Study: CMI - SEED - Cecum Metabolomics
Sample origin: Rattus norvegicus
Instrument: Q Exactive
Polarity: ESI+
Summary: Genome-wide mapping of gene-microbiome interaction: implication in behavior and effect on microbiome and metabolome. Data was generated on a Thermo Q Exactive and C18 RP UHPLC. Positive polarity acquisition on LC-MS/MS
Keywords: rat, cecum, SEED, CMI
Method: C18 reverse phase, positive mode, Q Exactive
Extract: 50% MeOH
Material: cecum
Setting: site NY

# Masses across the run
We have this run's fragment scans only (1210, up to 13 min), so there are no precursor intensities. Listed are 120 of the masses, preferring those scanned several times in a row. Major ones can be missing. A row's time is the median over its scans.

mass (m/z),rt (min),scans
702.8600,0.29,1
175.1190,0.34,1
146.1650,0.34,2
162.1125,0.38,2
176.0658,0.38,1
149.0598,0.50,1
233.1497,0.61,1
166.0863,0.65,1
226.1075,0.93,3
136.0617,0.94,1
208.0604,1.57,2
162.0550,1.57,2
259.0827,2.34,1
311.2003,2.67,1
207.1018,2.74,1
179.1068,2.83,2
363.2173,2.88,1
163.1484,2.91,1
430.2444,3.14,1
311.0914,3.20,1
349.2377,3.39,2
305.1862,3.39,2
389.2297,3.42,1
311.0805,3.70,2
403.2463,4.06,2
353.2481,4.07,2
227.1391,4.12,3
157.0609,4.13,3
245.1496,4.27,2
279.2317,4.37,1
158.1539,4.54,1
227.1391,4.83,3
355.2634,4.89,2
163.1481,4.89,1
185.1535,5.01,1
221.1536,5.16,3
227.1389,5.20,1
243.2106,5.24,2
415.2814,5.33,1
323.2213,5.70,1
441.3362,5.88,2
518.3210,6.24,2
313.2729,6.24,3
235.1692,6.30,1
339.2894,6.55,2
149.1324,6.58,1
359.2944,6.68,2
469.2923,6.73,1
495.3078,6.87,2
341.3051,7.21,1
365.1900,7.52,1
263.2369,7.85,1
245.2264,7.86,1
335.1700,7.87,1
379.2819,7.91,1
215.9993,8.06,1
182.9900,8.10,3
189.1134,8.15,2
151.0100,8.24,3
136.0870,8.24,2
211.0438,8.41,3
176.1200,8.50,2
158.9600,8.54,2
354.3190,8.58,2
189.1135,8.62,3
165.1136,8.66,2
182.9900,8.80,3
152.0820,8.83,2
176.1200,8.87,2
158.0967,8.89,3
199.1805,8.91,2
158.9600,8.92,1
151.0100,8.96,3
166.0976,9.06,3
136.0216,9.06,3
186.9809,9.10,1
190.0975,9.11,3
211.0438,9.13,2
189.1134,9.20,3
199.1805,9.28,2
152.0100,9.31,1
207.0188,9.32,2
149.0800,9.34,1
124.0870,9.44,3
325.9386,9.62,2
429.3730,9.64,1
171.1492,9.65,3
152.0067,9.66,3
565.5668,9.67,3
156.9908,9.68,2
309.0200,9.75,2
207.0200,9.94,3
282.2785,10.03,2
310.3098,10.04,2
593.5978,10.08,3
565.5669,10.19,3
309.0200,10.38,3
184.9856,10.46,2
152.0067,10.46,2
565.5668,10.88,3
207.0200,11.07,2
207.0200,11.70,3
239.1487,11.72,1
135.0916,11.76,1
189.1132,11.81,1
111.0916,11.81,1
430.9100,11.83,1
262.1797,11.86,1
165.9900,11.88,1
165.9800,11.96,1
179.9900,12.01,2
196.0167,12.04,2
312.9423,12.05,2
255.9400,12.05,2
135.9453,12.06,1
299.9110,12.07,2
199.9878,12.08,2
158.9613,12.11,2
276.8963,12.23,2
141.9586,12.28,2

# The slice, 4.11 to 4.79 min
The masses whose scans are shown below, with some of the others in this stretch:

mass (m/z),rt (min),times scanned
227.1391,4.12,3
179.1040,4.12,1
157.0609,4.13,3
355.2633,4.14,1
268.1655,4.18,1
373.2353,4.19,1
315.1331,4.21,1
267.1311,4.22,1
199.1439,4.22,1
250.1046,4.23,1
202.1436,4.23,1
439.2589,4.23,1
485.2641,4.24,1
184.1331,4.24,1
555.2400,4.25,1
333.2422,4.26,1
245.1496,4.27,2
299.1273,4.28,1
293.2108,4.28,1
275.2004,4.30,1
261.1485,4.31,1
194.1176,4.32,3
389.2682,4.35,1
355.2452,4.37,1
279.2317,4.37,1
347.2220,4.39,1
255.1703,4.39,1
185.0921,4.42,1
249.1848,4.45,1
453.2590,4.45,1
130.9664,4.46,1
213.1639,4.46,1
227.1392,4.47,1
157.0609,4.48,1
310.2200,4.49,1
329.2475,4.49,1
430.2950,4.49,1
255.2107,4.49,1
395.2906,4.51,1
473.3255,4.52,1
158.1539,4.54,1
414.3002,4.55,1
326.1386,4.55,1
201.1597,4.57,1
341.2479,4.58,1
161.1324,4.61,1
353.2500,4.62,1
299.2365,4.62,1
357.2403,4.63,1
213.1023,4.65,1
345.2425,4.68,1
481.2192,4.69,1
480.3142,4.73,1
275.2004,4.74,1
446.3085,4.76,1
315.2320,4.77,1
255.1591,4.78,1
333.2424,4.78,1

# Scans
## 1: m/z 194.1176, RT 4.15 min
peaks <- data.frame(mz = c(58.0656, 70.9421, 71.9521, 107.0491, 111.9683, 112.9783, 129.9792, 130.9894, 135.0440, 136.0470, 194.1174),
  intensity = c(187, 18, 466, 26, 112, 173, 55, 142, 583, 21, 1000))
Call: C11H16NO2+; most likely C11H16NO2 as [M]+. No structure assigned.

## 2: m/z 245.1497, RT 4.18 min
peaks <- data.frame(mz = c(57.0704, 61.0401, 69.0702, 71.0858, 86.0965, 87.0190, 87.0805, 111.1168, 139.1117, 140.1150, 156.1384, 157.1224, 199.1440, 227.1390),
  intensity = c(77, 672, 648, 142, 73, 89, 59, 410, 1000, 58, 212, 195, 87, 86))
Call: [M+H]+ of C11H20N2O4; best candidate, uncertain: 2-(carbamoylcarbamoyl)-2-ethyl-3-methylhexanoic acid, CCCC(C)C(CC)(C(=O)O)C(=O)NC(N)=O. (p = 0.67). Likely class: Carboxylic acids and derivatives.
Candidates for C11H20N2O4 [M+H]+, with the chance of each: 2-(carbamoylcarbamoyl)-2-ethyl-3-methylhexanoic acid, CCCC(C)C(CC)(C(=O)O)C(=O)NC(N)=O (0.67); none of these (0.33)
Fragment ions: m/z 57.0704 C4H9+; m/z 69.0702 C5H9+; m/z 71.0858 C5H11+; m/z 86.0965 C5H12N+; m/z 87.0190 C2H3N2O2+; m/z 87.0805 C5H11O+; m/z 111.1168 C8H15+; m/z 139.1117 C9H15O+; m/z 156.1384 C9H18NO+ (loss of C2H3NO3); m/z 157.1224 C9H17O2+ (loss of C2H4N2O2); m/z 199.1440 C10H19N2O2+ (loss of CH2O2); m/z 227.1390 C11H19N2O3+ (loss of H2O)

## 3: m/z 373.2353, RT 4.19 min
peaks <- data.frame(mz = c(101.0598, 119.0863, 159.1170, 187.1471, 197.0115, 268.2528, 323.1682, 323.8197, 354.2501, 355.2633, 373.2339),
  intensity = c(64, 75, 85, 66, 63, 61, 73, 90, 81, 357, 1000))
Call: Tentative composition C21H34NaO4+. This scan alone may not settle the call.

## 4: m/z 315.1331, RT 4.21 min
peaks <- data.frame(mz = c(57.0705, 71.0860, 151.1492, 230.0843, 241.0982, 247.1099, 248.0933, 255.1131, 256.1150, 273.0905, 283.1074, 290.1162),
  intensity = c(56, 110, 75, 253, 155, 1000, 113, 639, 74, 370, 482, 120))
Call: Tentative composition C17H19N2O4+. This scan alone may not settle the call.

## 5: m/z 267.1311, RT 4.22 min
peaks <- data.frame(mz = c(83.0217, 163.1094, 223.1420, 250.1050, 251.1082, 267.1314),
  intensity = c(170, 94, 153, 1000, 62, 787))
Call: Appears at about the same time as scan 2, and together they fit one molecule, C11H20N2O4, as [M+H]+ there and [M+Na]+ here. That would make the ion C11H20N2NaO4+.
Candidates for C11H20N2O4 [M+Na]+, with the chance of each: 2-(carbamoylcarbamoyl)-2-ethyl-3-methylhexanoic acid, CCCC(C)C(CC)(C(=O)O)C(=O)NC(N)=O (0.25); none of these (0.75)
Fragment ions: m/z 163.1094 C9H16NaO+; m/z 223.1420 C10H20N2NaO2+ (loss of CO2); m/z 250.1050 C11H17NNaO4+ (loss of NH3); m/z 267.1314 C11H20N2NaO4+ (precursor)

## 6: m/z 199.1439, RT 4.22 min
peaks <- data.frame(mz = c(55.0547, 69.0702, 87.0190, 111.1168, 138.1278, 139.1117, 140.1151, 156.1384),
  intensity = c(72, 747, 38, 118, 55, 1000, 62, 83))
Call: The ion is C10H19N2O2+. (p = 1.00).
Fragment ions: m/z 55.0547 C4H7+; m/z 69.0702 C5H9+; m/z 111.1168 C8H15+ (loss of C2H4N2O2); m/z 138.1278 C9H16N+ (loss of CH3NO2); m/z 139.1117 C9H15O+ (loss of CH4N2O); m/z 156.1384 C9H18NO+ (loss of HNCO)

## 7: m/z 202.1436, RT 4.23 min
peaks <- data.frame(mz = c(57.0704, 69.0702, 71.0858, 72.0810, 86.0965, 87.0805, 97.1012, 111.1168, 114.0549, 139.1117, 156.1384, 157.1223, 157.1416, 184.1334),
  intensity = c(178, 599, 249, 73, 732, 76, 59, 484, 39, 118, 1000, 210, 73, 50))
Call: C10H20NO3+; most likely C10H19NO3 as [M+H]+. No structure assigned. (p = 0.99).
Fragment ions: m/z 57.0704 C4H9+; m/z 69.0702 C5H9+; m/z 71.0858 C5H11+; m/z 72.0810 C4H10N+; m/z 86.0965 C5H12N+; m/z 87.0805 C5H11O+; m/z 97.1012 C7H13+; m/z 111.1168 C8H15+ (loss of C2H5NO3); m/z 139.1117 C9H15O+ (loss of CH5NO2); m/z 156.1384 C9H18NO+ (loss of CH2O2); m/z 157.1223 C9H17O2+ (loss of CH3NO); m/z 184.1334 C10H18NO2+ (loss of H2O)

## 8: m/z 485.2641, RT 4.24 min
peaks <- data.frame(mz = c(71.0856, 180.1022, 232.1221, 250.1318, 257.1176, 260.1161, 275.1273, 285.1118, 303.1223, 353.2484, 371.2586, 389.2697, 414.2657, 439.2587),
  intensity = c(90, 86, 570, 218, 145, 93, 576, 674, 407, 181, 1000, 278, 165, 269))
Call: Mass differences fit CH2O2 to 439.2587. Fragments with one fitting formula: 71.0856 C5H11+. No formula scored well. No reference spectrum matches.

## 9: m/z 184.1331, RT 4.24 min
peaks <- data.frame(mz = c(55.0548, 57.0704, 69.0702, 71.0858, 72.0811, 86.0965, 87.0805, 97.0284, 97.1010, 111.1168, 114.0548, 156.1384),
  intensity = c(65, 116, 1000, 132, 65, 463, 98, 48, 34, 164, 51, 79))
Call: Appears at about the same time as scan 7, and the two masses fit one molecule, C10H19NO3, as [M+H]+ there and [M+H-H2O]+ here. The ion is then C10H18NO2+.
Fragment ions: m/z 55.0548 C4H7+; m/z 57.0704 C4H9+; m/z 69.0702 C5H9+; m/z 71.0858 C5H11+; m/z 72.0811 C4H10N+; m/z 86.0965 C5H12N+ (loss of C5H6O2); m/z 87.0805 C5H11O+ (loss of C5H7NO); m/z 97.0284 C5H5O2+ (loss of C5H13N); m/z 111.1168 C8H15+ (loss of C2H3NO2); m/z 114.0548 C5H8NO2+ (loss of C5H10); m/z 156.1384 C9H18NO+ (loss of CO)

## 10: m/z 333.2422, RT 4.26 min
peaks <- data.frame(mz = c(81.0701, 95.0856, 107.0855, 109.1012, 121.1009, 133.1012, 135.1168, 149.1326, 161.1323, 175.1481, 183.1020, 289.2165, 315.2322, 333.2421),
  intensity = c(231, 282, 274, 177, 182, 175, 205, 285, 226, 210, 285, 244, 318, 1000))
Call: The ion is C21H33O3+. (p = 1.00).
Fragment ions: m/z 81.0701 C6H9+; m/z 95.0856 C7H11+; m/z 107.0855 C8H11+; m/z 109.1012 C8H13+; m/z 121.1009 C9H13+; m/z 133.1012 C10H13+; m/z 135.1168 C10H15+; m/z 149.1326 C11H17+; m/z 161.1323 C12H17+; m/z 175.1481 C13H19+; m/z 183.1020 C10H15O3+; m/z 289.2165 C19H29O2+ (loss of C2H4O); m/z 315.2322 C21H31O2+ (loss of H2O); m/z 333.2421 C21H33O3+ (precursor)

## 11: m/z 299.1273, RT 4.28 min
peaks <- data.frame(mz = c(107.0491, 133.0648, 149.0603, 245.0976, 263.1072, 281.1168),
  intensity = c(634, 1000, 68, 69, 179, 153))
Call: Neutral formula C18H18O4 ([M+H]+); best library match Enterolactone, SMILES O=C1OCC(Cc2cccc(O)c2)C1Cc1cccc(O)c1. Compound class: Lignans, neolignans and related compounds > Furanoid lignans.
Fragment ions: m/z 107.0491 C7H7O+; m/z 133.0648 C9H9O+; m/z 149.0603 C9H9O2+; m/z 263.1072 C18H15O2+ (loss of 2 H2O); m/z 281.1168 C18H17O3+ (loss of H2O)

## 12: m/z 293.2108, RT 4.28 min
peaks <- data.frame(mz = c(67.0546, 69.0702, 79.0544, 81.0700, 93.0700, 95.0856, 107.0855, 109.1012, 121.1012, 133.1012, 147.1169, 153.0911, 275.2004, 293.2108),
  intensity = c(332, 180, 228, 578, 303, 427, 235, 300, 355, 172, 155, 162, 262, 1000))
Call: The ion is C18H29O3+. (p = 1.00). Likely class: Fatty Acyls.
Fragment ions: m/z 67.0546 C5H7+; m/z 69.0702 C5H9+; m/z 79.0544 C6H7+; m/z 81.0700 C6H9+; m/z 93.0700 C7H9+; m/z 95.0856 C7H11+; m/z 107.0855 C8H11+; m/z 109.1012 C8H13+; m/z 121.1012 C9H13+; m/z 133.1012 C10H13+; m/z 147.1169 C11H15+; m/z 153.0911 C9H13O2+; m/z 275.2004 C18H27O2+ (loss of H2O); m/z 293.2108 C18H29O3+ (precursor)

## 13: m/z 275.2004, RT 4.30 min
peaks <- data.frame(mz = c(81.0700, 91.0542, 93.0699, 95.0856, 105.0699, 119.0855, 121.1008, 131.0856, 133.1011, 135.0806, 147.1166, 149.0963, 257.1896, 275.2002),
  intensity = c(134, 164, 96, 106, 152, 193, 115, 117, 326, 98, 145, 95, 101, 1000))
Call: The ion is C18H27O2+. (p = 1.00). Likely class: Fatty Acyls.
Fragment ions: m/z 81.0700 C6H9+; m/z 91.0542 C7H7+; m/z 93.0699 C7H9+; m/z 95.0856 C7H11+; m/z 105.0699 C8H9+; m/z 119.0855 C9H11+; m/z 121.1008 C9H13+; m/z 131.0856 C10H11+; m/z 133.1011 C10H13+; m/z 135.0806 C9H11O+; m/z 147.1166 C11H15+; m/z 149.0963 C10H13O+; m/z 257.1896 C18H25O+ (loss of H2O); m/z 275.2002 C18H27O2+ (precursor)

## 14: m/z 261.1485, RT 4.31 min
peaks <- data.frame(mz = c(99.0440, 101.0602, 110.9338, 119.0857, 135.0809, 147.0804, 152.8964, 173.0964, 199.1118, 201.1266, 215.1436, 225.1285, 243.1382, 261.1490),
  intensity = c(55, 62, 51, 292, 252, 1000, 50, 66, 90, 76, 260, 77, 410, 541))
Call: The ion is C16H21O3+. (p = 1.00).
Fragment ions: m/z 99.0440 C5H7O2+; m/z 101.0602 C5H9O2+; m/z 119.0857 C9H11+; m/z 135.0809 C9H11O+; m/z 147.0804 C10H11O+; m/z 173.0964 C12H13O+ (loss of C4H8O2); m/z 199.1118 C14H15O+ (loss of C2H6O2); m/z 201.1266 C14H17O+ (loss of C2H4O2); m/z 215.1436 C15H19O+ (loss of CH2O2); m/z 243.1382 C16H19O2+ (loss of H2O); m/z 261.1490 C16H21O3+ (precursor)

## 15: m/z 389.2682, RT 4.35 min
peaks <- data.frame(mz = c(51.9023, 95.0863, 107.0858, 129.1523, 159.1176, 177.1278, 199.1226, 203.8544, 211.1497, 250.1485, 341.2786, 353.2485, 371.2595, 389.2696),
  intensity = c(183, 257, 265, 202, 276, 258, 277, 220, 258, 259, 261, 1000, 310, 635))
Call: The ion is C24H37O4+. (p = 0.97). Likely class: Steroids and steroid derivatives.
Candidates, with the chance of each: 7-Ketodeoxycholic acid, CC(CCC(=O)O)C1CCC2C3C(=O)CC4CC(O)CCC4(C)C3CC(O)C12C as [M+H-H2O]+ (0.15); CC12CCC(O)CC1CCC1C2CCC2(C)C(C3=COC(=O)CC3)CCC12O as [M+H]+ (0.05); none of these (0.80)
Fragment ions: m/z 95.0863 C7H11+; m/z 107.0858 C8H11+; m/z 159.1176 C12H15+; m/z 177.1278 C12H17O+; m/z 353.2485 C24H33O2+ (loss of 2 H2O); m/z 371.2595 C24H35O3+ (loss of H2O); m/z 389.2696 C24H37O4+ (precursor)

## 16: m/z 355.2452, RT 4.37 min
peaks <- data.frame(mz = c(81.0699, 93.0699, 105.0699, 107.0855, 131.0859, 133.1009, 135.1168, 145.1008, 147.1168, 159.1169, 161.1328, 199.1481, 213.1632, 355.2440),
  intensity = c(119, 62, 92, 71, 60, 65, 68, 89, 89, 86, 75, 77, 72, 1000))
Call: Fragments with one fitting formula: 161.1328 C12H17+, 159.1169 C12H15+, 147.1168 C11H15+, 145.1008 C11H13+, 135.1168 C10H15+, 133.1009 C10H13+, 131.0859 C10H11+, 107.0855 C8H11+, 105.0699 C8H9+, 93.0699 C7H9+, 81.0699 C6H9+. Ranked ion formulas (unconfirmed): C18H36NaO5+, score 0.09. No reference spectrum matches.

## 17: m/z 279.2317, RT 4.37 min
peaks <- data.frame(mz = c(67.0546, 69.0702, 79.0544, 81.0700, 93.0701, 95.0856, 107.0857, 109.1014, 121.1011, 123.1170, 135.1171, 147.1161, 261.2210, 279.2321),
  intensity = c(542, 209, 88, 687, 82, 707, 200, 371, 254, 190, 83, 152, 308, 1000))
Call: The ion is C18H31O2+. (p = 1.00). Likely class: Fatty Acyls.
Fragment ions: m/z 67.0546 C5H7+; m/z 69.0702 C5H9+; m/z 79.0544 C6H7+; m/z 81.0700 C6H9+; m/z 93.0701 C7H9+; m/z 95.0856 C7H11+; m/z 107.0857 C8H11+; m/z 109.1014 C8H13+; m/z 121.1011 C9H13+; m/z 123.1170 C9H15+; m/z 135.1171 C10H15+; m/z 147.1161 C11H15+; m/z 261.2210 C18H29O+ (loss of H2O); m/z 279.2321 C18H31O2+ (precursor)

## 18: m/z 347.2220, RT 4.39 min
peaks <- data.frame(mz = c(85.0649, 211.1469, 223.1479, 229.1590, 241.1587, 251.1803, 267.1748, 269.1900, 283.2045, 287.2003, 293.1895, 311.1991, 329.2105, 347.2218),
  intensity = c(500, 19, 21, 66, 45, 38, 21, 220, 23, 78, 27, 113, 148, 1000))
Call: C21H31O4+; most likely C21H30O4 as [M+H]+. No structure assigned. (p = 0.96). Likely class: Steroids and steroid derivatives.
Candidates for C21H30O4 [M+H]+, with the chance of each: CC(=O)C1CCC2C3=CC(=O)C4CC(O)CCC4(C)C3C(O)CC12C (0.11); CC(=O)C1CCC2C3=CC(=O)C4CC(O)C(O)CC4(C)C3CCC12C (0.06); CC(=O)C1CCC2C3C(=O)C=C4CC(O)CCC4(C)C3C(O)CC12C (0.05); CC(=O)C1CCC2C3CC(O)C4=CC(=O)CC(O)C4(C)C3CCC12C (0.04); none of these (0.74)
Fragment ions: m/z 85.0649 C5H9O+; m/z 229.1590 C16H21O+; m/z 241.1587 C17H21O+; m/z 251.1803 C19H23+; m/z 267.1748 C19H23O+; m/z 269.1900 C19H25O+ (loss of C2H6O3); m/z 287.2003 C19H27O2+ (loss of C2H4O2); m/z 293.1895 C21H25O+ (loss of 3 H2O); m/z 329.2105 C21H29O3+ (loss of H2O); m/z 347.2218 C21H31O4+ (precursor)

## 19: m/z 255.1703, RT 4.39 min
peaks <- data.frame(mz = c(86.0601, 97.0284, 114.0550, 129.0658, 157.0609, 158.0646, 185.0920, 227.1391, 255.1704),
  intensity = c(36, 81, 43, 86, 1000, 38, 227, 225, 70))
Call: C13H23N2O3+; most likely C13H22N2O3 as [M+H]+. No structure assigned. (p = 0.97). Likely class: Diazines.
Candidates for C13H22N2O3 [M+H]+, with the chance of each: 1,5-diethyl-5-pentan-2-yl-1,3-diazinane-2,4,6-trione, CCCC(C)C1(CC)C(=O)NC(=O)N(CC)C1=O (0.13); 5,5-diethyl-1-pentan-3-yl-1,3-diazinane-2,4,6-trione, CCC(CC)N1C(=O)NC(=O)C(CC)(CC)C1=O (0.04); none of these (0.83)
Fragment ions: m/z 97.0284 C5H5O2+; m/z 114.0550 C5H8NO2+; m/z 129.0658 C5H9N2O2+; m/z 157.0609 C6H9N2O3+ (loss of C7H14); m/z 185.0920 C8H13N2O3+ (loss of C5H10); m/z 227.1391 C11H19N2O3+ (loss of C2H4); m/z 255.1704 C13H23N2O3+ (precursor)

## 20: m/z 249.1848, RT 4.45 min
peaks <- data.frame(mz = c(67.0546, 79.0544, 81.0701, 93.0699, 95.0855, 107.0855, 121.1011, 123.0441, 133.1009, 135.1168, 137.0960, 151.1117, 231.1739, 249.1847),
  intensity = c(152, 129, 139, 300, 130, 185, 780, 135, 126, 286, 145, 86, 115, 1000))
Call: The ion is C16H25O2+. (p = 1.00).
Fragment ions: m/z 67.0546 C5H7+; m/z 79.0544 C6H7+; m/z 81.0701 C6H9+; m/z 93.0699 C7H9+; m/z 95.0855 C7H11+; m/z 107.0855 C8H11+; m/z 121.1011 C9H13+; m/z 123.0441 C7H7O2+; m/z 133.1009 C10H13+; m/z 135.1168 C10H15+; m/z 137.0960 C9H13O+; m/z 151.1117 C10H15O+ (loss of C6H10O); m/z 231.1739 C16H23O+ (loss of H2O); m/z 249.1847 C16H25O2+ (precursor)

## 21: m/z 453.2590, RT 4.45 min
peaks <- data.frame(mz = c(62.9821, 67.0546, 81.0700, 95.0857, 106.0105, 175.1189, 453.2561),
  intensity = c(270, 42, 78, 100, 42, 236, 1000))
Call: Fragments with one fitting formula: 95.0857 C7H11+, 81.0700 C6H9+, 67.0546 C5H7+. No formula scored well. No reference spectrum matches.

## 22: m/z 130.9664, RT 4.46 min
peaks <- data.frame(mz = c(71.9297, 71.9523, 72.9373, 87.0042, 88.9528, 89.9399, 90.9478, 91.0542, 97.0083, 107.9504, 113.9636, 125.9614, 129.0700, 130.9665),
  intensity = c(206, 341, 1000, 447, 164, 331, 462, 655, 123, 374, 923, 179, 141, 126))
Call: Reads as inorganic or metal-containing ion. (p = 0.80)

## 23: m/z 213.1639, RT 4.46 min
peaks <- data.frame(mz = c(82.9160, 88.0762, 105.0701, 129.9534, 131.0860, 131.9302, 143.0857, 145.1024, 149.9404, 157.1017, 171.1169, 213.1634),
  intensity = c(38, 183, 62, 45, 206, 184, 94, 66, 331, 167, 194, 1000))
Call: The ion is C16H21+.

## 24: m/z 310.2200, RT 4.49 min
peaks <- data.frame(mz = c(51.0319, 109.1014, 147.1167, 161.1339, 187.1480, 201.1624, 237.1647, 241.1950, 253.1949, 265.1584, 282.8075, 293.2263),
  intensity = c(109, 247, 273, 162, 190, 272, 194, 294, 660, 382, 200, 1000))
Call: Fragments with one fitting formula: 147.1167 C11H15+, 109.1014 C8H13+. No formula scored well. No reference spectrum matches.

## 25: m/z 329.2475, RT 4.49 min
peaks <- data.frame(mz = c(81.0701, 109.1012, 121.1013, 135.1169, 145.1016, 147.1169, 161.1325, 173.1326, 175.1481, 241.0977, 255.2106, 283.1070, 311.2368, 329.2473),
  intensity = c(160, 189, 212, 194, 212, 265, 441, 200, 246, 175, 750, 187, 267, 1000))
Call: The ion is C22H33O2+. (p = 1.00). Likely class: Steroids and steroid derivatives.
Fragment ions: m/z 81.0701 C6H9+; m/z 109.1012 C8H13+; m/z 121.1013 C9H13+; m/z 135.1169 C10H15+; m/z 145.1016 C11H13+; m/z 147.1169 C11H15+; m/z 161.1325 C12H17+; m/z 173.1326 C13H17+; m/z 175.1481 C13H19+; m/z 255.2106 C19H27+ (loss of C3H6O2); m/z 311.2368 C22H31O+ (loss of H2O); m/z 329.2473 C22H33O2+ (precursor)

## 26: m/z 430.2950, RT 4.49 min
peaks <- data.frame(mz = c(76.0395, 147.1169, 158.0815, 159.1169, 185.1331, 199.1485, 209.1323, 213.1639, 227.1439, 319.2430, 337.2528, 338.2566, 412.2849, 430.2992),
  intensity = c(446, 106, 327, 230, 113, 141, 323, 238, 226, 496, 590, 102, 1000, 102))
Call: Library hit: glycocholic acid; C26H43NO6; [M+H-2H2O]+; CC(CCC(=O)NCC(=O)O)C1CCC2C3C(O)CC4CC(O)CCC4(C)C3CC(O)C12C. Compound class: Steroids and steroid derivatives.
Fragment ions: m/z 76.0395 C2H6NO2+; m/z 147.1169 C11H15+; m/z 158.0815 C7H12NO3+; m/z 159.1169 C12H15+; m/z 185.1331 C14H17+; m/z 199.1485 C15H19+; m/z 209.1323 C16H17+; m/z 213.1639 C16H21+; m/z 227.1439 C16H19O+; m/z 319.2430 C24H31+; m/z 337.2528 C24H33O+ (loss of C2H7NO3); m/z 412.2849 C26H38NO3+ (loss of H2O); m/z 430.2992 C26H40NO4+ (precursor)

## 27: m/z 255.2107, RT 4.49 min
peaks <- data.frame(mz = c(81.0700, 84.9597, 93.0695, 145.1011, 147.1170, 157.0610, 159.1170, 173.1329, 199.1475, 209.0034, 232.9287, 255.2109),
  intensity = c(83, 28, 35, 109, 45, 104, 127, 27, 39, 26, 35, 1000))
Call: The ion is C19H27+. (p = 1.00). Likely class: Steroids and steroid derivatives.
Fragment ions: m/z 81.0700 C6H9+; m/z 93.0695 C7H9+; m/z 145.1011 C11H13+; m/z 147.1170 C11H15+; m/z 159.1170 C12H15+ (loss of C7H12); m/z 173.1329 C13H17+ (loss of C6H10); m/z 199.1475 C15H19+ (loss of C4H8); m/z 255.2109 C19H27+ (precursor)

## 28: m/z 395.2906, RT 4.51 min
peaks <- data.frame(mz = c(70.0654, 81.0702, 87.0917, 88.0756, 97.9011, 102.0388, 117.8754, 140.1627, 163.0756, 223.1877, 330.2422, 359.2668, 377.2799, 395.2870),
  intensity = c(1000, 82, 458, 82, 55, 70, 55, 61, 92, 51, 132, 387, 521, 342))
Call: C22H39N2O4+; most likely C22H38N2O4 as [M+H]+. No structure assigned. (p = 0.81).
Fragment ions: m/z 70.0654 C4H8N+; m/z 81.0702 C6H9+; m/z 87.0917 C4H11N2+; m/z 88.0756 C4H10NO+; m/z 163.0756 C10H11O2+; m/z 330.2422 C21H32NO2+; m/z 377.2799 C22H37N2O3+ (loss of H2O); m/z 395.2870 C22H39N2O4+ (precursor)

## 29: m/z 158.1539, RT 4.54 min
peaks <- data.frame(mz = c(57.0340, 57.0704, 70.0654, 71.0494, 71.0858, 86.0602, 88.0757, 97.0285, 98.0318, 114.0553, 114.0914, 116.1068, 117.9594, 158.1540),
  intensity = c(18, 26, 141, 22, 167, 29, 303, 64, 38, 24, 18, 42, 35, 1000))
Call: C9H20NO+; most likely C9H19NO as [M+H]+. No structure assigned. (p = 0.87).
Fragment ions: m/z 57.0340 C3H5O+; m/z 57.0704 C4H9+; m/z 70.0654 C4H8N+ (loss of C5H12O); m/z 71.0494 C4H7O+ (loss of C5H13N); m/z 71.0858 C5H11+ (loss of C4H9NO); m/z 86.0602 C4H8NO+ (loss of C5H12); m/z 88.0757 C4H10NO+ (loss of C5H10); m/z 114.0914 C6H12NO+ (loss of C3H8); m/z 116.1068 C6H14NO+ (loss of C3H6); m/z 158.1540 C9H20NO+ (precursor)

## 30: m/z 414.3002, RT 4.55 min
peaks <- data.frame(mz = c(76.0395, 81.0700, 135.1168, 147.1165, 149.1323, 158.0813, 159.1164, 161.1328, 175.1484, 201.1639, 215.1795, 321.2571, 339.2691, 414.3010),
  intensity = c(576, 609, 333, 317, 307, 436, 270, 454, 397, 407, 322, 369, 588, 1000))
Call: [M+H-2H2O]+ of Glycoursodeoxycholic acid (C26H43NO5); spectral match. CC(CCC(=O)NCC(=O)O)C1CCC2C3C(O)CC4CC(O)CCC4(C)C3CCC12C Ambiguous: glycodeoxycholic acid (CC(CCC(=O)NCC(=O)O)C1CCC2C3CCC4CC(O)CCC4(C)C3CC(O)C12C) fits too. Class: Lipids and lipid-like molecules / Steroids and steroid derivatives.
Fragment ions: m/z 76.0395 C2H6NO2+; m/z 81.0700 C6H9+; m/z 135.1168 C10H15+; m/z 147.1165 C11H15+; m/z 149.1323 C11H17+; m/z 158.0813 C7H12NO3+; m/z 159.1164 C12H15+; m/z 161.1328 C12H17+; m/z 175.1484 C13H19+; m/z 201.1639 C15H21+; m/z 215.1795 C16H23+; m/z 321.2571 C24H33+ (loss of C2H7NO3); m/z 339.2691 C24H35O+ (loss of C2H5NO2); m/z 414.3010 C26H40NO3+ (precursor)

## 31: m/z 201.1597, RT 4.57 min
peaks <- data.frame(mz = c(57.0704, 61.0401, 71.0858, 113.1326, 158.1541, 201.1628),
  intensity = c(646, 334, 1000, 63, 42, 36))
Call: C10H21N2O2+; most likely C10H20N2O2 as [M+H]+. No structure assigned. (p = 0.89).
Fragment ions: m/z 57.0704 C4H9+; m/z 71.0858 C5H11+; m/z 113.1326 C8H17+ (loss of C2H4N2O2); m/z 158.1541 C9H20NO+ (loss of HNCO)

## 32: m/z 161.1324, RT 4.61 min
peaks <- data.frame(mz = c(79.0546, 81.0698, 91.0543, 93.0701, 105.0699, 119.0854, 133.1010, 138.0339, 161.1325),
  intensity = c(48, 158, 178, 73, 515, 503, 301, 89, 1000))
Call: The ion is C12H17+. (p = 1.00).
Fragment ions: m/z 79.0546 C6H7+ (loss of C6H10); m/z 81.0698 C6H9+ (loss of C6H8); m/z 91.0543 C7H7+ (loss of C5H10); m/z 93.0701 C7H9+ (loss of C5H8); m/z 105.0699 C8H9+ (loss of C4H8); m/z 119.0854 C9H11+ (loss of C3H6); m/z 133.1010 C10H13+ (loss of C2H4); m/z 161.1325 C12H17+ (precursor)

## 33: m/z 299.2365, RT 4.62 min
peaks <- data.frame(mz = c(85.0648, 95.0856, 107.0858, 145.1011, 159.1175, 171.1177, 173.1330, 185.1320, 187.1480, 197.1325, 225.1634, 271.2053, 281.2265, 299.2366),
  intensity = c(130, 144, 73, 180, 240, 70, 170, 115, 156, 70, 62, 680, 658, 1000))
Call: The ion is C21H31O+. (p = 1.00). Likely class: Steroids and steroid derivatives.
Candidates, with the chance of each: 5beta-pregnan-3,20-dione, CC(=O)C1CCC2C3CCC4CC(=O)CCC4(C)C3CCC12C as [M+H-H2O]+ (0.36); CC1=CCC2=C3CCC4CC(=O)CCC4(C)C3CCC2(C)C1 as [M+H]+ (0.04); C=C=C1CCC2C3CC=C4CC(O)CCC4(C)C3CCC12C as [M+H]+ (0.04); none of these (0.56)
Fragment ions: m/z 85.0648 C5H9O+; m/z 95.0856 C7H11+; m/z 107.0858 C8H11+; m/z 145.1011 C11H13+; m/z 159.1175 C12H15+; m/z 171.1177 C13H15+; m/z 173.1330 C13H17+; m/z 185.1320 C14H17+; m/z 187.1480 C14H19+; m/z 197.1325 C15H17+; m/z 225.1634 C17H21+ (loss of C4H10O); m/z 271.2053 C19H27O+ (loss of C2H4); m/z 281.2265 C21H29+ (loss of H2O); m/z 299.2366 C21H31O+ (precursor)

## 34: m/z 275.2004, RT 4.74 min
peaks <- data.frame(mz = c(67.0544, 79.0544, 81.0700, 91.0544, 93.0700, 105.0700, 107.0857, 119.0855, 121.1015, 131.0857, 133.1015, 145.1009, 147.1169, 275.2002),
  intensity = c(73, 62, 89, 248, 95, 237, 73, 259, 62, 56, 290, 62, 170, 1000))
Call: The ion is C18H27O2+. (p = 1.00). Likely class: Fatty Acyls.
Fragment ions: m/z 67.0544 C5H7+; m/z 79.0544 C6H7+; m/z 81.0700 C6H9+; m/z 91.0544 C7H7+; m/z 93.0700 C7H9+; m/z 105.0700 C8H9+; m/z 107.0857 C8H11+; m/z 119.0855 C9H11+; m/z 121.1015 C9H13+; m/z 131.0857 C10H11+; m/z 133.1015 C10H13+; m/z 145.1009 C11H13+; m/z 147.1169 C11H15+; m/z 275.2002 C18H27O2+ (precursor)

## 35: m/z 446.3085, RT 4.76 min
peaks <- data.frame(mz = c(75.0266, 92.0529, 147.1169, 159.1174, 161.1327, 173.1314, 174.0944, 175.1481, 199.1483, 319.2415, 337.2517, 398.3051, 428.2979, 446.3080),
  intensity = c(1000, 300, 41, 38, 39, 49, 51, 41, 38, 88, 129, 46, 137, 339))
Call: Tentative composition C27H44NO2S+. (p = 0.72).
Candidates, with the chance of each: CSCCNC(=O)CCC(C)C1CCC2C3C(O)C(O)C4CC(O)CCC4(C)C3CCC12C as [M+H-2H2O]+ (0.17); CSCCNC(=O)CCC(C)C1CCC2C3C(O)CC4CC(=O)CCC4(C)C3CCC12C as [M+H-H2O]+ (in silico) (0.06); none of these (0.77)
Fragment ions: m/z 75.0266 C3H7S+; m/z 92.0529 C3H10NS+; m/z 147.1169 C11H15+; m/z 174.0944 C8H16NOS+; m/z 175.1481 C13H19+; m/z 319.2415 C24H31+; m/z 337.2517 C24H33O+; m/z 398.3051 C26H40NO2+ (loss of CH4S); m/z 428.2979 C27H42NOS+ (loss of H2O); m/z 446.3080 C27H44NO2S+ (precursor)

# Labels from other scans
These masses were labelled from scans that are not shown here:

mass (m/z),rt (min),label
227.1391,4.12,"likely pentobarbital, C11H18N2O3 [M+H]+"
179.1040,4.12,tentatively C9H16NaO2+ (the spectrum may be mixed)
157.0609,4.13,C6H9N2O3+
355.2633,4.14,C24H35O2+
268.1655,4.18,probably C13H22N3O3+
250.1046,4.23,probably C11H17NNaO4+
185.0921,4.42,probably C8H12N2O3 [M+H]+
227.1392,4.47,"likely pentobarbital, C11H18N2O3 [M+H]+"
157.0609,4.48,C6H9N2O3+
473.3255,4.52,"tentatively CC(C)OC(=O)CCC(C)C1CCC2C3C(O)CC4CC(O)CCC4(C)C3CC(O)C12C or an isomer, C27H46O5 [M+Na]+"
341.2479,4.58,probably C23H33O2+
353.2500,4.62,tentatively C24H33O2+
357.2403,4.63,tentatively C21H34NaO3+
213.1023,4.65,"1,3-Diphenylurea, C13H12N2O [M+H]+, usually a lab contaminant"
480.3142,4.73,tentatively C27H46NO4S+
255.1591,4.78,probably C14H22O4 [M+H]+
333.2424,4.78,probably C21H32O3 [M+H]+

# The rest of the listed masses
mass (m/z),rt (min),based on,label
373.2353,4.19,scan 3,tentatively C21H34NaO4+
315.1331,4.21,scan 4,tentatively C17H19N2O4+
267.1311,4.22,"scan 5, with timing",probably [M+Na]+ of the molecule that gives 245.1496 (C11H20N2O4)
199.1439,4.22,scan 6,C10H19N2O2+
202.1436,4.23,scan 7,probably C10H19NO3 [M+H]+
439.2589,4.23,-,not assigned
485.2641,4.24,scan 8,not assigned
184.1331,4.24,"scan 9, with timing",probably [M+H-H2O]+ of the molecule that gives 202.1436 (C10H19NO3)
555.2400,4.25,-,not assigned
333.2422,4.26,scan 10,C21H33O3+
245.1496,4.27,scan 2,"tentatively 2-(carbamoylcarbamoyl)-2-ethyl-3-methylhexanoic acid, C11H20N2O4 [M+H]+"
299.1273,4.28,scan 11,"putatively Enterolactone, C18H18O4 [M+H]+"
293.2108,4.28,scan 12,C18H29O3+
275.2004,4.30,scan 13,C18H27O2+
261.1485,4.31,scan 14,C16H21O3+
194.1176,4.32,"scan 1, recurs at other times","probably C11H16NO2 [M]+ (perhaps background, or a peak's tail)"
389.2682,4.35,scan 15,C24H37O4+
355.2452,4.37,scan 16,not assigned
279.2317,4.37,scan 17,C18H31O2+
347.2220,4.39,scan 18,probably C21H30O4 [M+H]+
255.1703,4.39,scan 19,probably C13H22N2O3 [M+H]+
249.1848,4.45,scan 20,C16H25O2+
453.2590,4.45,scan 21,not assigned
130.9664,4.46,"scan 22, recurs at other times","probably an inorganic or metal-containing ion (perhaps background, or a peak's tail)"
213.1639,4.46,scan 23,probably C16H21+
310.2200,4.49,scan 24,not assigned
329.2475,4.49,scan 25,C22H33O2+
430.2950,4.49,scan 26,"putatively glycocholic acid, C26H43NO6 [M+H-2H2O]+"
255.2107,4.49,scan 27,C19H27+
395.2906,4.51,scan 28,probably C22H38N2O4 [M+H]+
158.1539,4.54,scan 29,probably C9H19NO [M+H]+
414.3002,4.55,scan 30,"putatively Glycoursodeoxycholic acid or an isomer, C26H43NO5 [M+H-2H2O]+"
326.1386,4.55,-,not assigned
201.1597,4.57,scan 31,probably C10H20N2O2 [M+H]+
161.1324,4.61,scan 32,C12H17+
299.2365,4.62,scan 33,C21H31O+
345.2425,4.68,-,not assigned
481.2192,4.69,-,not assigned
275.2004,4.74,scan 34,C18H27O2+
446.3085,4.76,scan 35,tentatively C27H44NO2S+
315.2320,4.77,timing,probably [M+H-H2O]+ of the molecule that gives 333.2424 (C21H32O3)

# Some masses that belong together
- At 4.23 min, 2 masses probably come from one molecule, C10H19NO3: 202.1436 [M+H]+ and 184.1331 [M+H-H2O]+.
- At 4.27 min, 2 masses probably come from one molecule, tentatively 2-(carbamoylcarbamoyl)-2-ethyl-3-methylhexanoic acid (C11H20N2O4): 245.1496 [M+H]+ and 267.1311 [M+Na]+.
- At 4.78 min, 2 masses probably come from one molecule, C21H32O3: 333.2424 [M+H]+ and 315.2320 [M+H-H2O]+.